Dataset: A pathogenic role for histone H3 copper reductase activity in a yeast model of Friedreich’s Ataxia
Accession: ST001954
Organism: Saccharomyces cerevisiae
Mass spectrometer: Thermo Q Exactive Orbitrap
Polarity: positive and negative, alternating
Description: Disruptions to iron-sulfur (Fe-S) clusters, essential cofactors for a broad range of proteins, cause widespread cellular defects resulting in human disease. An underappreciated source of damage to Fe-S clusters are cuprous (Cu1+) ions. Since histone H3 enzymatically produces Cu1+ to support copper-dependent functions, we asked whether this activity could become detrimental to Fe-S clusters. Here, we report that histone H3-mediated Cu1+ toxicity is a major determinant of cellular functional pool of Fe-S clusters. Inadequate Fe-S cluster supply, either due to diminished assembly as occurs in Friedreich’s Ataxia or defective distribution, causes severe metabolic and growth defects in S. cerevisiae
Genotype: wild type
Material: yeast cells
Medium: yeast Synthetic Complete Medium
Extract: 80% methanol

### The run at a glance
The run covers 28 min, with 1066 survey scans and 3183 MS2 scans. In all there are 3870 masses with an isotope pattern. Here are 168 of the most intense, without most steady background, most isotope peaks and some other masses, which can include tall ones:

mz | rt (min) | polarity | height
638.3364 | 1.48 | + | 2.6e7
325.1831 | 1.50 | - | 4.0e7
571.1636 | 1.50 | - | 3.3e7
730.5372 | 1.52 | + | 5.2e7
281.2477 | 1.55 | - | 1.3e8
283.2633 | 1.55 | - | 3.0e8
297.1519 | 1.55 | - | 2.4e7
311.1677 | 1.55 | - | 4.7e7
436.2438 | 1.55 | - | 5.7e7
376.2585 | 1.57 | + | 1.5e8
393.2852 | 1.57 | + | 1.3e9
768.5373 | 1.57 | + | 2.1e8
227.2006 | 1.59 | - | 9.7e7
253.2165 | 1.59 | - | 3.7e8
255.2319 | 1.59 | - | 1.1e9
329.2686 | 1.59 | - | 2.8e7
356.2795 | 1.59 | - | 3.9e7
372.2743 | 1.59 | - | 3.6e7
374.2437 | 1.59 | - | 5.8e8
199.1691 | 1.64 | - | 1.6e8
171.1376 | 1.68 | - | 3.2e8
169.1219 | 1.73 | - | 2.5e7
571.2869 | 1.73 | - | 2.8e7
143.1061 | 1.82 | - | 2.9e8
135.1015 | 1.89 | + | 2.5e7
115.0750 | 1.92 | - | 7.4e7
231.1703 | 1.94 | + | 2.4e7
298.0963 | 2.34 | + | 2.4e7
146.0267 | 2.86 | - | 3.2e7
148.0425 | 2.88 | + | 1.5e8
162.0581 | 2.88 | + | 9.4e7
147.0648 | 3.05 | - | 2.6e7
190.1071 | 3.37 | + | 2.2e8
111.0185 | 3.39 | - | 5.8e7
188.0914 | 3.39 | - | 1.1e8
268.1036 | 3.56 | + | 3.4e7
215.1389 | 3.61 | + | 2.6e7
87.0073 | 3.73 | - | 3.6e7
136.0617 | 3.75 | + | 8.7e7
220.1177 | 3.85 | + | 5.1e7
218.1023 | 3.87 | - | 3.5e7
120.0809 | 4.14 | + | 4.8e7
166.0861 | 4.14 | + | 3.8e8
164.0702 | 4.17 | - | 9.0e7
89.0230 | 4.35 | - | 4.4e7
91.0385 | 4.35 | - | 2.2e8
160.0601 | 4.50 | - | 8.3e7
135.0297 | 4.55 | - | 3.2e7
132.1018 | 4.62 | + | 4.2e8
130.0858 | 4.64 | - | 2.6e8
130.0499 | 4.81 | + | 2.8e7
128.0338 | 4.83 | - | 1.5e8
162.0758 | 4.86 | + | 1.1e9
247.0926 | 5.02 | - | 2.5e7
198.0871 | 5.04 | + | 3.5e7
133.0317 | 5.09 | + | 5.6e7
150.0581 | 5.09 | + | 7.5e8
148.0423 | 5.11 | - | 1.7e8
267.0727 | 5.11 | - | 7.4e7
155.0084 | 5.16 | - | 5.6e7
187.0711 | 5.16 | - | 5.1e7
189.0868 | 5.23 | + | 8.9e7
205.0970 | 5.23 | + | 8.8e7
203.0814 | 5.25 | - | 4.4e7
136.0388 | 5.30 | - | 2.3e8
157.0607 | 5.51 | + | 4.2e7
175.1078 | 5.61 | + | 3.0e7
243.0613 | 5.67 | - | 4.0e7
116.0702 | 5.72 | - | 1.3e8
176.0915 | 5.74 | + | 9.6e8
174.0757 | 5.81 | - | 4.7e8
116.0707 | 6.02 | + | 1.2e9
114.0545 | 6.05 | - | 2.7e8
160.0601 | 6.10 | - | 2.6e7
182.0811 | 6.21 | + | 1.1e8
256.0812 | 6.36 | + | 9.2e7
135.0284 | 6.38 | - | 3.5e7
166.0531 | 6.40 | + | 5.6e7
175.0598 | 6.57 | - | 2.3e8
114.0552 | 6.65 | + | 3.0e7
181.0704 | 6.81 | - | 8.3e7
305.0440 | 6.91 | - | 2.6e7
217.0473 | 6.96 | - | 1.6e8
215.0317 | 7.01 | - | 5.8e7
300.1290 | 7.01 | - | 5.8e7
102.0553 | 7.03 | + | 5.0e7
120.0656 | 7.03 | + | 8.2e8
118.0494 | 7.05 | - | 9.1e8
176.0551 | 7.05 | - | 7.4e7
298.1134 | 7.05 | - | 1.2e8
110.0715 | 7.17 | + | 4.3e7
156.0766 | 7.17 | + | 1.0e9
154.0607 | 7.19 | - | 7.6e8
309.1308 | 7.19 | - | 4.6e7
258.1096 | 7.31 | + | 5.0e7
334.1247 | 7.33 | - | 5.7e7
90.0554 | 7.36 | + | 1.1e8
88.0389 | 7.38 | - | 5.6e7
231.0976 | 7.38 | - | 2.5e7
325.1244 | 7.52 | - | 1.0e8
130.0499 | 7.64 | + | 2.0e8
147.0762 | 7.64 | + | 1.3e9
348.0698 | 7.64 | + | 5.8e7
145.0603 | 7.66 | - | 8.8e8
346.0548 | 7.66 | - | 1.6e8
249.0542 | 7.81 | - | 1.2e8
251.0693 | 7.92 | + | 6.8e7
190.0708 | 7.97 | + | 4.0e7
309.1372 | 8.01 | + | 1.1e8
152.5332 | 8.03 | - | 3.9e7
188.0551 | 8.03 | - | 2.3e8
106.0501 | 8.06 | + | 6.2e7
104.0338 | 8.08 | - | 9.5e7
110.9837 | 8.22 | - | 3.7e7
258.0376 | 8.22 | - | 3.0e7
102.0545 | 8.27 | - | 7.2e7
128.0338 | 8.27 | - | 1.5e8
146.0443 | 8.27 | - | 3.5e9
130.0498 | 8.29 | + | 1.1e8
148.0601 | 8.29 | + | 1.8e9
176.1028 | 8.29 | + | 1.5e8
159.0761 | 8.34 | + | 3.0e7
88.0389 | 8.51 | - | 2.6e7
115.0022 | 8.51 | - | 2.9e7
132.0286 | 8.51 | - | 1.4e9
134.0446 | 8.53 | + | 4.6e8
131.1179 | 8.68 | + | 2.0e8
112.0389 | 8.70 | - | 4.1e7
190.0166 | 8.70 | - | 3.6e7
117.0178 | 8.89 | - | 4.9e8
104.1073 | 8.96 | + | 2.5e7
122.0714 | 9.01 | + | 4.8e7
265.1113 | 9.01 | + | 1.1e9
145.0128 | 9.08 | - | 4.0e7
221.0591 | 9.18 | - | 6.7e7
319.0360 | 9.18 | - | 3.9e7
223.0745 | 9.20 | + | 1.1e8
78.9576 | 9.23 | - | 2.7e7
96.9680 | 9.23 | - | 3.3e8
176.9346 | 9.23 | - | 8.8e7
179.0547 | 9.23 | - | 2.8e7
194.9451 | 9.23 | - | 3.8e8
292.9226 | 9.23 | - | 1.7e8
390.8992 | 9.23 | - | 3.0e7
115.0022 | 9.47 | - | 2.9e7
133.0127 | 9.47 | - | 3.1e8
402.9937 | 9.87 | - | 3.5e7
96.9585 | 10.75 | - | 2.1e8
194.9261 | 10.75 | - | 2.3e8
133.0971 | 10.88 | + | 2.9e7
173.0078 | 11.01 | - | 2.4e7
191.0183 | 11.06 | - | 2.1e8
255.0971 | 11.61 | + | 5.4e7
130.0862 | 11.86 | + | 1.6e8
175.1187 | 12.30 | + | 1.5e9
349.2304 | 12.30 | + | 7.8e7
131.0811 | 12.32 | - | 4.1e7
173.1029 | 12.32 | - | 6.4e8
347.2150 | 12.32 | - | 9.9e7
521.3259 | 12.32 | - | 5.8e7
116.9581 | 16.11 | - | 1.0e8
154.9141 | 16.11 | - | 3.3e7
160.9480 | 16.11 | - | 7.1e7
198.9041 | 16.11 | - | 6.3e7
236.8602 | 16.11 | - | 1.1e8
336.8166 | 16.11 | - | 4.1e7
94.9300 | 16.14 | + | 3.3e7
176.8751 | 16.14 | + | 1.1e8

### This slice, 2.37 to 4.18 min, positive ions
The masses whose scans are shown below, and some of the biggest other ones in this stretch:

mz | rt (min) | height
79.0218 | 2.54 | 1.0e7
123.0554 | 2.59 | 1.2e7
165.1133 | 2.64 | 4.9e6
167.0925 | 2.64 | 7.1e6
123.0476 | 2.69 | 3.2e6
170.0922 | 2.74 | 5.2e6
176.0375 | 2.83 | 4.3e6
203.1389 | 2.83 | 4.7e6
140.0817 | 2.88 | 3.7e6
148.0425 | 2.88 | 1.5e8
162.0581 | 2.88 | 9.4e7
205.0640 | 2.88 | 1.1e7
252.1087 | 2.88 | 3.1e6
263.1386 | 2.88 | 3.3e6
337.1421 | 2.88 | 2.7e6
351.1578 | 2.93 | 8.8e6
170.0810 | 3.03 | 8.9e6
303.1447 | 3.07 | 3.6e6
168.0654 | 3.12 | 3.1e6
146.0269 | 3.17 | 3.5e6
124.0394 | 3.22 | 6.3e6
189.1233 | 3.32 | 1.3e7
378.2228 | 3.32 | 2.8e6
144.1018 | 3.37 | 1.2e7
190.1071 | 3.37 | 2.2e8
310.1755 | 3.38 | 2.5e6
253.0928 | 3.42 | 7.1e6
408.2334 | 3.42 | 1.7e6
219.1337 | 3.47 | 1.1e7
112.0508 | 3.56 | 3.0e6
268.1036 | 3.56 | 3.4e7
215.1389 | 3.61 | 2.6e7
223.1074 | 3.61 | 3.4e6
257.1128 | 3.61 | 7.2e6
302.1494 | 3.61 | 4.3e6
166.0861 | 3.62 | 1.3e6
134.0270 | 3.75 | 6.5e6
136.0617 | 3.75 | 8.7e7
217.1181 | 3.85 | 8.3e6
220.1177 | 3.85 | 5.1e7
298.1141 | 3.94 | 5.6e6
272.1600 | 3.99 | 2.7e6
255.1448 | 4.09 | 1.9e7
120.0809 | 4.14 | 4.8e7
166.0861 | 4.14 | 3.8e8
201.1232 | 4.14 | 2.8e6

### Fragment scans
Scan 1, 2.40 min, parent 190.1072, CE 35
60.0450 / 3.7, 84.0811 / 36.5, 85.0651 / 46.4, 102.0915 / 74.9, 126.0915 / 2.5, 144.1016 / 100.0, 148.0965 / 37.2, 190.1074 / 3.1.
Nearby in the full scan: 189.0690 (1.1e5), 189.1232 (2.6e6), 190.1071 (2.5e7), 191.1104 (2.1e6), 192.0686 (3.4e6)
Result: Ion formula C8H16NO4+; adduct and structure open.
Annotated peaks:
- m/z 190.1074 C8H16NO4+ (precursor)
- m/z 148.0965 C6H14NO3+ (loss of C2H2O)
- m/z 144.1016 C7H14NO2+ (loss of CH2O2)
- m/z 102.0915 C5H12NO+ (loss of C3H4O3)
- m/z 85.0651 C5H9O+ (loss of C3H7NO3)
- m/z 84.0811 C5H10N+ (loss of C3H6O4)

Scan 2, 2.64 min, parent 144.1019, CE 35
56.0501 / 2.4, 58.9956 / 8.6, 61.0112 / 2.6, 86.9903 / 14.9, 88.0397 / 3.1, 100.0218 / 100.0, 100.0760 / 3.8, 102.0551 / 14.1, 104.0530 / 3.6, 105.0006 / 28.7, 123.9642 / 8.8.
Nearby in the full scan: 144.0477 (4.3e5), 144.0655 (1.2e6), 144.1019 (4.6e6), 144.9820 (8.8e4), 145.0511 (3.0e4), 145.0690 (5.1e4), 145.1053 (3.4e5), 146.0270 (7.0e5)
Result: This mass peaks at the same time as that of scan 1, whose fragments include this mass, so it may be a piece formed before the scan. Going by this scan only: Ion formula C7H14NO2+; adduct and structure open. Some main peaks are unassigned, so the spectrum may be mixed.

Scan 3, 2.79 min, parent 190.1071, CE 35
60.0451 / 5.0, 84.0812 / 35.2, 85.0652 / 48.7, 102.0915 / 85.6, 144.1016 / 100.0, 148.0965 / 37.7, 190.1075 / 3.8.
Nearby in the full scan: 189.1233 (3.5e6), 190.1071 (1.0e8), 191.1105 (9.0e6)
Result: Ion formula C8H16NO4+; adduct and structure open.
Annotated peaks:
- m/z 190.1075 C8H16NO4+ (precursor)
- m/z 148.0965 C6H14NO3+ (loss of C2H2O)
- m/z 144.1016 C7H14NO2+ (loss of CH2O2)
- m/z 102.0915 C5H12NO+ (loss of C3H4O3)
- m/z 85.0652 C5H9O+ (loss of C3H7NO3)
- m/z 84.0812 C5H10N+ (loss of C3H6O4)
- m/z 60.0451 C2H6NO+ (loss of C6H10O3)

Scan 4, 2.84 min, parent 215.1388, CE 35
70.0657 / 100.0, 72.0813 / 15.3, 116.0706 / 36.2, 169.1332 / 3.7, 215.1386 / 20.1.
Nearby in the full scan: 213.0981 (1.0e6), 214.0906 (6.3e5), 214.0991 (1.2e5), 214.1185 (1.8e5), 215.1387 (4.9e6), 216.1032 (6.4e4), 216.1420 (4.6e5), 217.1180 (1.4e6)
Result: Likely formula C10H18N2O3 ([M+H]+, ion C10H19N2O3+). Class: Carboxylic acids and derivatives.
Candidates for C10H18N2O3 [M+H]+, with the chance of each:
- H-Pro-Val-OH, CC(C)C(NC(=O)C1CCCN1)C(=O)O: 0.11
- other: 0.89
Annotated peaks:
- m/z 215.1386 C10H19N2O3+ (precursor)
- m/z 116.0706 C5H10NO2+ (loss of C5H9NO)
- m/z 72.0813 C4H10N+ (loss of C6H9NO3)
- m/z 70.0657 C4H8N+ (loss of C6H11NO3)

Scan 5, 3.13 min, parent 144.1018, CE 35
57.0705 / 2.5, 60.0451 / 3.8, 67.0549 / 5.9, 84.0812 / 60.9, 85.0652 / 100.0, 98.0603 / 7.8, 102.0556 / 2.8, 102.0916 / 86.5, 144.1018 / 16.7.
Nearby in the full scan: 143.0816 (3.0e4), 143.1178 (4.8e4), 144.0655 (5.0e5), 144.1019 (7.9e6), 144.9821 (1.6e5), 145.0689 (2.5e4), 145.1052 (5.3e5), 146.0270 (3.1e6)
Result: This mass peaks at the same time as that of scan 1, which has this ion among its fragments, so it may be a piece broken off in the ion source. From this scan alone: Ion formula C7H14NO2+; adduct and structure open.
Annotated peaks:
- m/z 144.1018 C7H14NO2+ (precursor)
- m/z 102.0916 C5H12NO+ (loss of C2H2O)
- m/z 98.0603 C5H8NO+ (loss of C2H6O)
- m/z 85.0652 C5H9O+ (loss of C2H5NO)
- m/z 84.0812 C5H10N+ (loss of C2H4O2)
- m/z 67.0549 C5H7+ (loss of C2H7NO2)

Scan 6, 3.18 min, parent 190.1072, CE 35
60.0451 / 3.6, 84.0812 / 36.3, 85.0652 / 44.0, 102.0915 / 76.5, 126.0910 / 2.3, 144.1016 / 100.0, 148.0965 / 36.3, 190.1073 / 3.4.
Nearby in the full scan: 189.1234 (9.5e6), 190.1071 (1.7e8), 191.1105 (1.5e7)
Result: Ion formula C8H16NO4+; adduct and structure open.
Annotated peaks:
- m/z 190.1073 C8H16NO4+ (precursor)
- m/z 148.0965 C6H14NO3+ (loss of C2H2O)
- m/z 144.1016 C7H14NO2+ (loss of CH2O2)
- m/z 102.0915 C5H12NO+ (loss of C3H4O3)
- m/z 85.0652 C5H9O+ (loss of C3H7NO3)
- m/z 84.0812 C5H10N+ (loss of C3H6O4)

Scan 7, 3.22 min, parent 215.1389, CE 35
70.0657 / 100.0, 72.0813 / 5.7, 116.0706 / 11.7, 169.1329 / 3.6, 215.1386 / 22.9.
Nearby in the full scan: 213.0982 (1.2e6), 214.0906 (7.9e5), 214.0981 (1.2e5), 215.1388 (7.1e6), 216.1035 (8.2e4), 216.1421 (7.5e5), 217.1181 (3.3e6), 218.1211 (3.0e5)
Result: Likely H-Pro-Val-OH, CC(C)C(NC(=O)C1CCCN1)C(=O)O or a close isomer (C10H18N2O3, [M+H]+). Class: Carboxylic acids and derivatives.
Annotated peaks:
- m/z 215.1386 C10H19N2O3+ (precursor)
- m/z 116.0706 C5H10NO2+ (loss of C5H9NO)
- m/z 72.0813 C4H10N+ (loss of C6H9NO3)
- m/z 70.0657 C4H8N+ (loss of C6H11NO3)

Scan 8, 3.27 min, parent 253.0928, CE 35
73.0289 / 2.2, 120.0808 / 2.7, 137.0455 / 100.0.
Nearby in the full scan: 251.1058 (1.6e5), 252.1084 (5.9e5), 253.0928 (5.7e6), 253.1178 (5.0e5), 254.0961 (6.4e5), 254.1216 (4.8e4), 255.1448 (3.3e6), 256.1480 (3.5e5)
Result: Ion formula C10H13N4O4+; adduct and structure open. A better scan would help confirm this.
Candidates for C10H12N4O4 [M+H]+, with the chance of each:
- Deoxyinosine, O=c1[nH]cnc2c1ncn2C1CC(O)C(CO)O1: 0.31
- other: 0.69
Annotated peaks:
- m/z 137.0455 C5H5N4O+ (loss of C5H8O3)

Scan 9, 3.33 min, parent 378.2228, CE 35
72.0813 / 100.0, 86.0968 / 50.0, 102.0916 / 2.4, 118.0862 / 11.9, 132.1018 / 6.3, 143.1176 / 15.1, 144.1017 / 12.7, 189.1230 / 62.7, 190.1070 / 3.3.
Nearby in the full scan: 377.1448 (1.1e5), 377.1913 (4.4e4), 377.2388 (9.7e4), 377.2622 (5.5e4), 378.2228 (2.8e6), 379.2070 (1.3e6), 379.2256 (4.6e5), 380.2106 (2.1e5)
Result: Ranked ion formulas (unconfirmed): C16H32N3O7+, score 0.55. If right, neutral C16H31N3O7, [M+H]+. Under C16H32N3O7+: fragment formulas: 189.1230 C8H17N2O3+, 144.1017 C7H14NO2+, 143.1176 C7H15N2O+, 132.1018 C6H14NO2+, 118.0862 C5H12NO2+, 86.0968 C5H12N+, 72.0813 C4H10N+. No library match.

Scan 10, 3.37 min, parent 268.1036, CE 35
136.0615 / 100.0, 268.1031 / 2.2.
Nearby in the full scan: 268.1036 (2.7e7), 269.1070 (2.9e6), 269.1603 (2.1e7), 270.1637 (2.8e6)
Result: Ion formula C10H14N5O4+; adduct and structure open.
Candidates for C10H13N5O4 [M+H]+, with the chance of each:
- Adenosine, Nc1ncnc2c1ncn2C1OC(CO)C(O)C1O: 0.27
- 2-(hydroxymethyl)-5-(2-imino-1H-purin-9-yl)oxolane-3,4-diol, N=c1nc2c(c[nH]1)ncn2C1OC(CO)C(O)C1O: 0.04
- other: 0.69
Annotated peaks:
- m/z 268.1031 C10H14N5O4+ (precursor)
- m/z 136.0615 C5H6N5+ (loss of C5H8O4)

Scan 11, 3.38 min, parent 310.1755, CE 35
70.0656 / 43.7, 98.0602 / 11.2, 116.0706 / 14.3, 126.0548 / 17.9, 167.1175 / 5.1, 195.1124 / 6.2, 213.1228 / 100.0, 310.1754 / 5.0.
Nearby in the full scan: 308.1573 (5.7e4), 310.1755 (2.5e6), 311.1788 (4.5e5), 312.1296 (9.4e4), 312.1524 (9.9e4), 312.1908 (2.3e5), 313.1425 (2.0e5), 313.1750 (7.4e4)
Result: Tentatively Pro-Pro-Pro, O=C(O)C1CCCN1C(=O)C1CCCN1C(=O)C1CCCN1 or a related isomer (C15H23N3O4, [M+H]+). Class: Polypeptides.
Candidates for C15H23N3O4 [M+H]+, with the chance of each:
- Pro-Pro-Pro, O=C(O)C1CCCN1C(=O)C1CCCN1C(=O)C1CCCN1: 0.46
- other: 0.54
Annotated peaks:
- m/z 310.1754 C15H24N3O4+ (precursor)
- m/z 213.1228 C10H17N2O3+ (loss of C5H7NO)
- m/z 195.1124 C10H15N2O2+ (loss of C5H9NO2)
- m/z 167.1175 C9H15N2O+ (loss of C6H9NO3)
- m/z 126.0548 C6H8NO2+ (loss of C9H16N2O2)
- m/z 116.0706 C5H10NO2+ (loss of C10H14N2O2)
- m/z 98.0602 C5H8NO+
- m/z 70.0656 C4H8N+

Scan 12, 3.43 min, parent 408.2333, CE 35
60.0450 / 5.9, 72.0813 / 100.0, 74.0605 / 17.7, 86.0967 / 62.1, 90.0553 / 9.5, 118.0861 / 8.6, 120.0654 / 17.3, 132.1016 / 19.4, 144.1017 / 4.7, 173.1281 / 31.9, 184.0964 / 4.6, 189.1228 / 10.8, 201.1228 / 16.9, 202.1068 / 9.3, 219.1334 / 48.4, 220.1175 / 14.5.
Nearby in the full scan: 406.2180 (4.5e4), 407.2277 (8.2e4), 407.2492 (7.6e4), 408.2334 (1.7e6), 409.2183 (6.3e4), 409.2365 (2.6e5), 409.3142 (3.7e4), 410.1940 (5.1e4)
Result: Small ions: 120.0654 C4H10NO3+, 118.0861 C5H12NO2+, 90.0553 C3H8NO2+, 86.0967 C5H12N+, 74.0605 C3H8NO+, 72.0813 C4H10N+, 60.0450 C2H6NO+. Commonly read as 86.0967 (leucine or isoleucine immonium), though other structures fit. Ranked ion formulas (unconfirmed): C17H34N3O8+, score 0.08. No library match.

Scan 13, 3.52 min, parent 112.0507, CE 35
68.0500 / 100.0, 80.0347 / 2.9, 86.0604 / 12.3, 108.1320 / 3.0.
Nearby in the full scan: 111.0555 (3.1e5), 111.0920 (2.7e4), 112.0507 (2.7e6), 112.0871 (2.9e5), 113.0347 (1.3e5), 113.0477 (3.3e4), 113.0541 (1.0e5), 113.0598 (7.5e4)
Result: Ion formula C4H6N3O+; adduct and structure open. A better scan would help confirm this.

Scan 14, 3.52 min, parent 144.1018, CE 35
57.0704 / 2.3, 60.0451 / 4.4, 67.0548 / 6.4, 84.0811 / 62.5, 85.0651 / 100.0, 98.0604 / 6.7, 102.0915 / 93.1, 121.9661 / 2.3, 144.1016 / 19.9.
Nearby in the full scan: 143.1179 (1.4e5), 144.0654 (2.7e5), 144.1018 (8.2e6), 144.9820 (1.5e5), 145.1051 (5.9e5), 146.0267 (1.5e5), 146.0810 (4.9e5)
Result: This mass peaks at the same time as that of scan 1, which has this ion among its fragments, so it may be a piece broken off in the ion source. Without that clue: Ion formula C7H14NO2+; adduct and structure open.
Annotated peaks:
- m/z 144.1016 C7H14NO2+ (precursor)
- m/z 102.0915 C5H12NO+ (loss of C2H2O)
- m/z 98.0604 C5H8NO+ (loss of C2H6O)
- m/z 85.0651 C5H9O+ (loss of C2H5NO)
- m/z 84.0811 C5H10N+ (loss of C2H4O2)
- m/z 67.0548 C5H7+ (loss of C2H7NO2)
- m/z 60.0451 C2H6NO+ (loss of C5H8O)

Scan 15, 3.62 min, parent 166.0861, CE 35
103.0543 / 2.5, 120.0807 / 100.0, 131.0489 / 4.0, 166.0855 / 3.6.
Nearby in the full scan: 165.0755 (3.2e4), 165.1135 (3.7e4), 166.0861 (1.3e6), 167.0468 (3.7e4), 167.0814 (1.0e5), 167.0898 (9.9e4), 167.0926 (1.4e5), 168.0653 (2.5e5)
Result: Likely Phenylalanine, NC(Cc1ccccc1)C(=O)O or a close isomer (C9H11NO2, [M+H]+). Class: Carboxylic acids and derivatives.
Candidates for C9H11NO2 [M+H]+, with the chance of each:
- Phenylalanine, NC(Cc1ccccc1)C(=O)O: 0.47
- other: 0.53
Annotated peaks:
- m/z 166.0855 C9H12NO2+ (precursor)
- m/z 131.0489 C9H7O+ (loss of H2O + NH3)
- m/z 120.0807 C8H10N+ (loss of CH2O2)

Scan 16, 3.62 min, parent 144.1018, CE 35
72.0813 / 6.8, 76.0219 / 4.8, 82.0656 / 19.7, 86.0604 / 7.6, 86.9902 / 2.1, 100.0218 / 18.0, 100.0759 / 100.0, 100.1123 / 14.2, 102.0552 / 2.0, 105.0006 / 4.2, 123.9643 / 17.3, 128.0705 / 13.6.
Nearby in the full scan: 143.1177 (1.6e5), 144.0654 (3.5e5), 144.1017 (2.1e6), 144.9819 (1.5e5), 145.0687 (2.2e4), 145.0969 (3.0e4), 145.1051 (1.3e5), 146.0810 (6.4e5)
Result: This mass peaks at the same time as that of scan 1, whose fragments include this mass, so it may be a piece broken off in the ion source. Without that clue: Ion formula C7H14NO2+; adduct and structure open.
Annotated peaks:
- m/z 128.0705 C6H10NO2+ (loss of CH4)
- m/z 100.1123 C6H14N+ (loss of CO2)
- m/z 100.0759 C5H10NO+ (loss of C2H4O)
- m/z 86.0604 C4H8NO+ (loss of C3H6O)
- m/z 82.0656 C5H8N+ (loss of C2H6O2)
- m/z 72.0813 C4H10N+ (loss of C3H4O2)

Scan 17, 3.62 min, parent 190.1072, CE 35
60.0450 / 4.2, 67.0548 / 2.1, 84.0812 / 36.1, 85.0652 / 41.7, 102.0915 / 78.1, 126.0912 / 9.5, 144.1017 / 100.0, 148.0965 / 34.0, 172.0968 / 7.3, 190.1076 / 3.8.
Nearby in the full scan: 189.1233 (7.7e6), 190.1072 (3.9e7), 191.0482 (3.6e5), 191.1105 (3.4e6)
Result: Ion formula C8H16NO4+; adduct and structure open.
Annotated peaks:
- m/z 190.1076 C8H16NO4+ (precursor)
- m/z 172.0968 C8H14NO3+ (loss of H2O)
- m/z 148.0965 C6H14NO3+ (loss of C2H2O)
- m/z 144.1017 C7H14NO2+ (loss of CH2O2)
- m/z 126.0912 C7H12NO+ (loss of CH2O2 + H2O)
- m/z 102.0915 C5H12NO+ (loss of C3H4O3)
- m/z 85.0652 C5H9O+ (loss of C3H7NO3)
- m/z 84.0812 C5H10N+ (loss of C3H6O4)
- m/z 60.0450 C2H6NO+ (loss of C6H10O3)

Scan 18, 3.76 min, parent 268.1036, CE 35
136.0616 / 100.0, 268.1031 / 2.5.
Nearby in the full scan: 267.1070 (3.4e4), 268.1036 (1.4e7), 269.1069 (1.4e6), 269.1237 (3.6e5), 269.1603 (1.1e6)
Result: Likely formula C10H13N5O4 ([M+H]+, ion C10H14N5O4+).
Candidates for C10H13N5O4 [M+H]+, with the chance of each:
- Adenosine, Nc1ncnc2c1ncn2C1OC(CO)C(O)C1O: 0.19
- 2-(hydroxymethyl)-5-(2-imino-1H-purin-9-yl)oxolane-3,4-diol, N=c1nc2c(c[nH]1)ncn2C1OC(CO)C(O)C1O: 0.04
- other: 0.77
Annotated peaks:
- m/z 268.1031 C10H14N5O4+ (precursor)
- m/z 136.0616 C5H6N5+ (loss of C5H8O4)

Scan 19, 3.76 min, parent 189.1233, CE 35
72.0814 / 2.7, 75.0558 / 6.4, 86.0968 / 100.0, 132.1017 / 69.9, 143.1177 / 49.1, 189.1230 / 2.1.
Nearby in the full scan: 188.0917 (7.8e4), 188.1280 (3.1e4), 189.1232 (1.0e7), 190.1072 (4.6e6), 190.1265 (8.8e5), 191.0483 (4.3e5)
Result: Likely formula C8H16N2O3 ([M+H]+, ion C8H17N2O3+). Class: Carboxylic acids and derivatives.
Candidates for C8H16N2O3 [M+H]+, with the chance of each:
- Gly-Ile, CCC(C)C(NC(=O)CN)C(=O)O: 0.16
- Gly-Leu, CC(C)CC(NC(=O)CN)C(=O)O: 0.12
- other: 0.72
Annotated peaks:
- m/z 189.1230 C8H17N2O3+ (precursor)
- m/z 143.1177 C7H15N2O+ (loss of CH2O2)
- m/z 132.1017 C6H14NO2+ (loss of C2H3NO)
- m/z 86.0968 C5H12N+ (loss of C3H5NO3)
- m/z 75.0558 C2H7N2O+ (loss of C6H10O2)

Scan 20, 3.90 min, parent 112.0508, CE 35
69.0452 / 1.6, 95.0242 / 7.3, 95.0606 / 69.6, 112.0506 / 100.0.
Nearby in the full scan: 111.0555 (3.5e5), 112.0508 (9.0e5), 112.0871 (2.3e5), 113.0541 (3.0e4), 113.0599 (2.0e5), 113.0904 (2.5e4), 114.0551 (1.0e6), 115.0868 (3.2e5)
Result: Ion formula C4H6N3O+; adduct and structure open.

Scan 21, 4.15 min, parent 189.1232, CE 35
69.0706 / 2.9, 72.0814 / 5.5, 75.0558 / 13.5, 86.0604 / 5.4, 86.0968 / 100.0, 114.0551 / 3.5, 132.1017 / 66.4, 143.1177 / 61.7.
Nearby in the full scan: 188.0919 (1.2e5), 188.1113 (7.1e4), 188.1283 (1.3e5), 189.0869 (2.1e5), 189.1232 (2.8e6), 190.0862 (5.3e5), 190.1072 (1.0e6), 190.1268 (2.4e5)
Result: Likely formula C8H16N2O3 ([M+H]+, ion C8H17N2O3+). Class: Carboxylic acids and derivatives.
Candidates for C8H16N2O3 [M+H]+, with the chance of each:
- Gly-Ile, CCC(C)C(NC(=O)CN)C(=O)O: 0.15
- Gly-Leu, CC(C)CC(NC(=O)CN)C(=O)O: 0.12
- other: 0.73
Annotated peaks:
- m/z 143.1177 C7H15N2O+ (loss of CH2O2)
- m/z 132.1017 C6H14NO2+ (loss of C2H3NO)
- m/z 86.0968 C5H12N+ (loss of C3H5NO3)
- m/z 86.0604 C4H8NO+ (loss of C4H9NO2)
- m/z 75.0558 C2H7N2O+ (loss of C6H10O2)
- m/z 72.0814 C4H10N+ (loss of C4H7NO3)

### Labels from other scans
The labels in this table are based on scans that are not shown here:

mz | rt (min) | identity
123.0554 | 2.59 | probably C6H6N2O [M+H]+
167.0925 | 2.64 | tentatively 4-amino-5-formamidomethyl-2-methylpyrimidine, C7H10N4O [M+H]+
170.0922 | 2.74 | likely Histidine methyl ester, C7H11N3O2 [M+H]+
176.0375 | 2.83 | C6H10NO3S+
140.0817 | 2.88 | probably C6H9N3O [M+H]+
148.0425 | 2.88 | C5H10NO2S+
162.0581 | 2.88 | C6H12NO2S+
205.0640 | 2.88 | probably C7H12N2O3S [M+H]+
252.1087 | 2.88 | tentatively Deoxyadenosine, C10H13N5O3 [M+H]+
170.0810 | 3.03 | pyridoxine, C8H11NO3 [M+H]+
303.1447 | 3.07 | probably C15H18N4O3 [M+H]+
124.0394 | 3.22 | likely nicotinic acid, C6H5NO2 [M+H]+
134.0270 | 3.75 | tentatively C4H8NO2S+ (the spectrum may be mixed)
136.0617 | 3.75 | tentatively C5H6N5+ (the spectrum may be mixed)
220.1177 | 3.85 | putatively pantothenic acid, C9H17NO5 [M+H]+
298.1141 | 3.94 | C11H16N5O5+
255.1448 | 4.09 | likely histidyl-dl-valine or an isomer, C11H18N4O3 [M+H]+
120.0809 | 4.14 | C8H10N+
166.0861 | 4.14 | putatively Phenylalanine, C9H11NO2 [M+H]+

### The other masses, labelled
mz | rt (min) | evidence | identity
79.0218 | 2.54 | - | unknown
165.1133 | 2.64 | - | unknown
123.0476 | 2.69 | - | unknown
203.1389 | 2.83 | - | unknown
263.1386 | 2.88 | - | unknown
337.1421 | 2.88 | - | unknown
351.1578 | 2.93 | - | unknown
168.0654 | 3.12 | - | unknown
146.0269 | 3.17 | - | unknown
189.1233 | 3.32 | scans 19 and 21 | probably C8H16N2O3 [M+H]+
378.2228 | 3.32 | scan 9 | unknown
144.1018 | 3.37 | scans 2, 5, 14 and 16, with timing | C7H14NO2+, probably an in-source fragment of the molecule that gives 190.1071 (C8H16NO4+)
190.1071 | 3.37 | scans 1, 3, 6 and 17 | C8H16NO4+
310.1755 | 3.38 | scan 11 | tentatively Pro-Pro-Pro or an isomer, C15H23N3O4 [M+H]+
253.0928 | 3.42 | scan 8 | probably C10H13N4O4+
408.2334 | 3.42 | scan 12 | unknown
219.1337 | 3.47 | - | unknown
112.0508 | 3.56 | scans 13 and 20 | probably C4H6N3O+
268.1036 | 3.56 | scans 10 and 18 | probably C10H13N5O4 [M+H]+
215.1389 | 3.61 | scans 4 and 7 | likely H-Pro-Val-OH or an isomer, C10H18N2O3 [M+H]+
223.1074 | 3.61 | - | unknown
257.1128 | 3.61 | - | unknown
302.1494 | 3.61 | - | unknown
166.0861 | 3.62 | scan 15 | likely Phenylalanine or an isomer, C9H11NO2 [M+H]+
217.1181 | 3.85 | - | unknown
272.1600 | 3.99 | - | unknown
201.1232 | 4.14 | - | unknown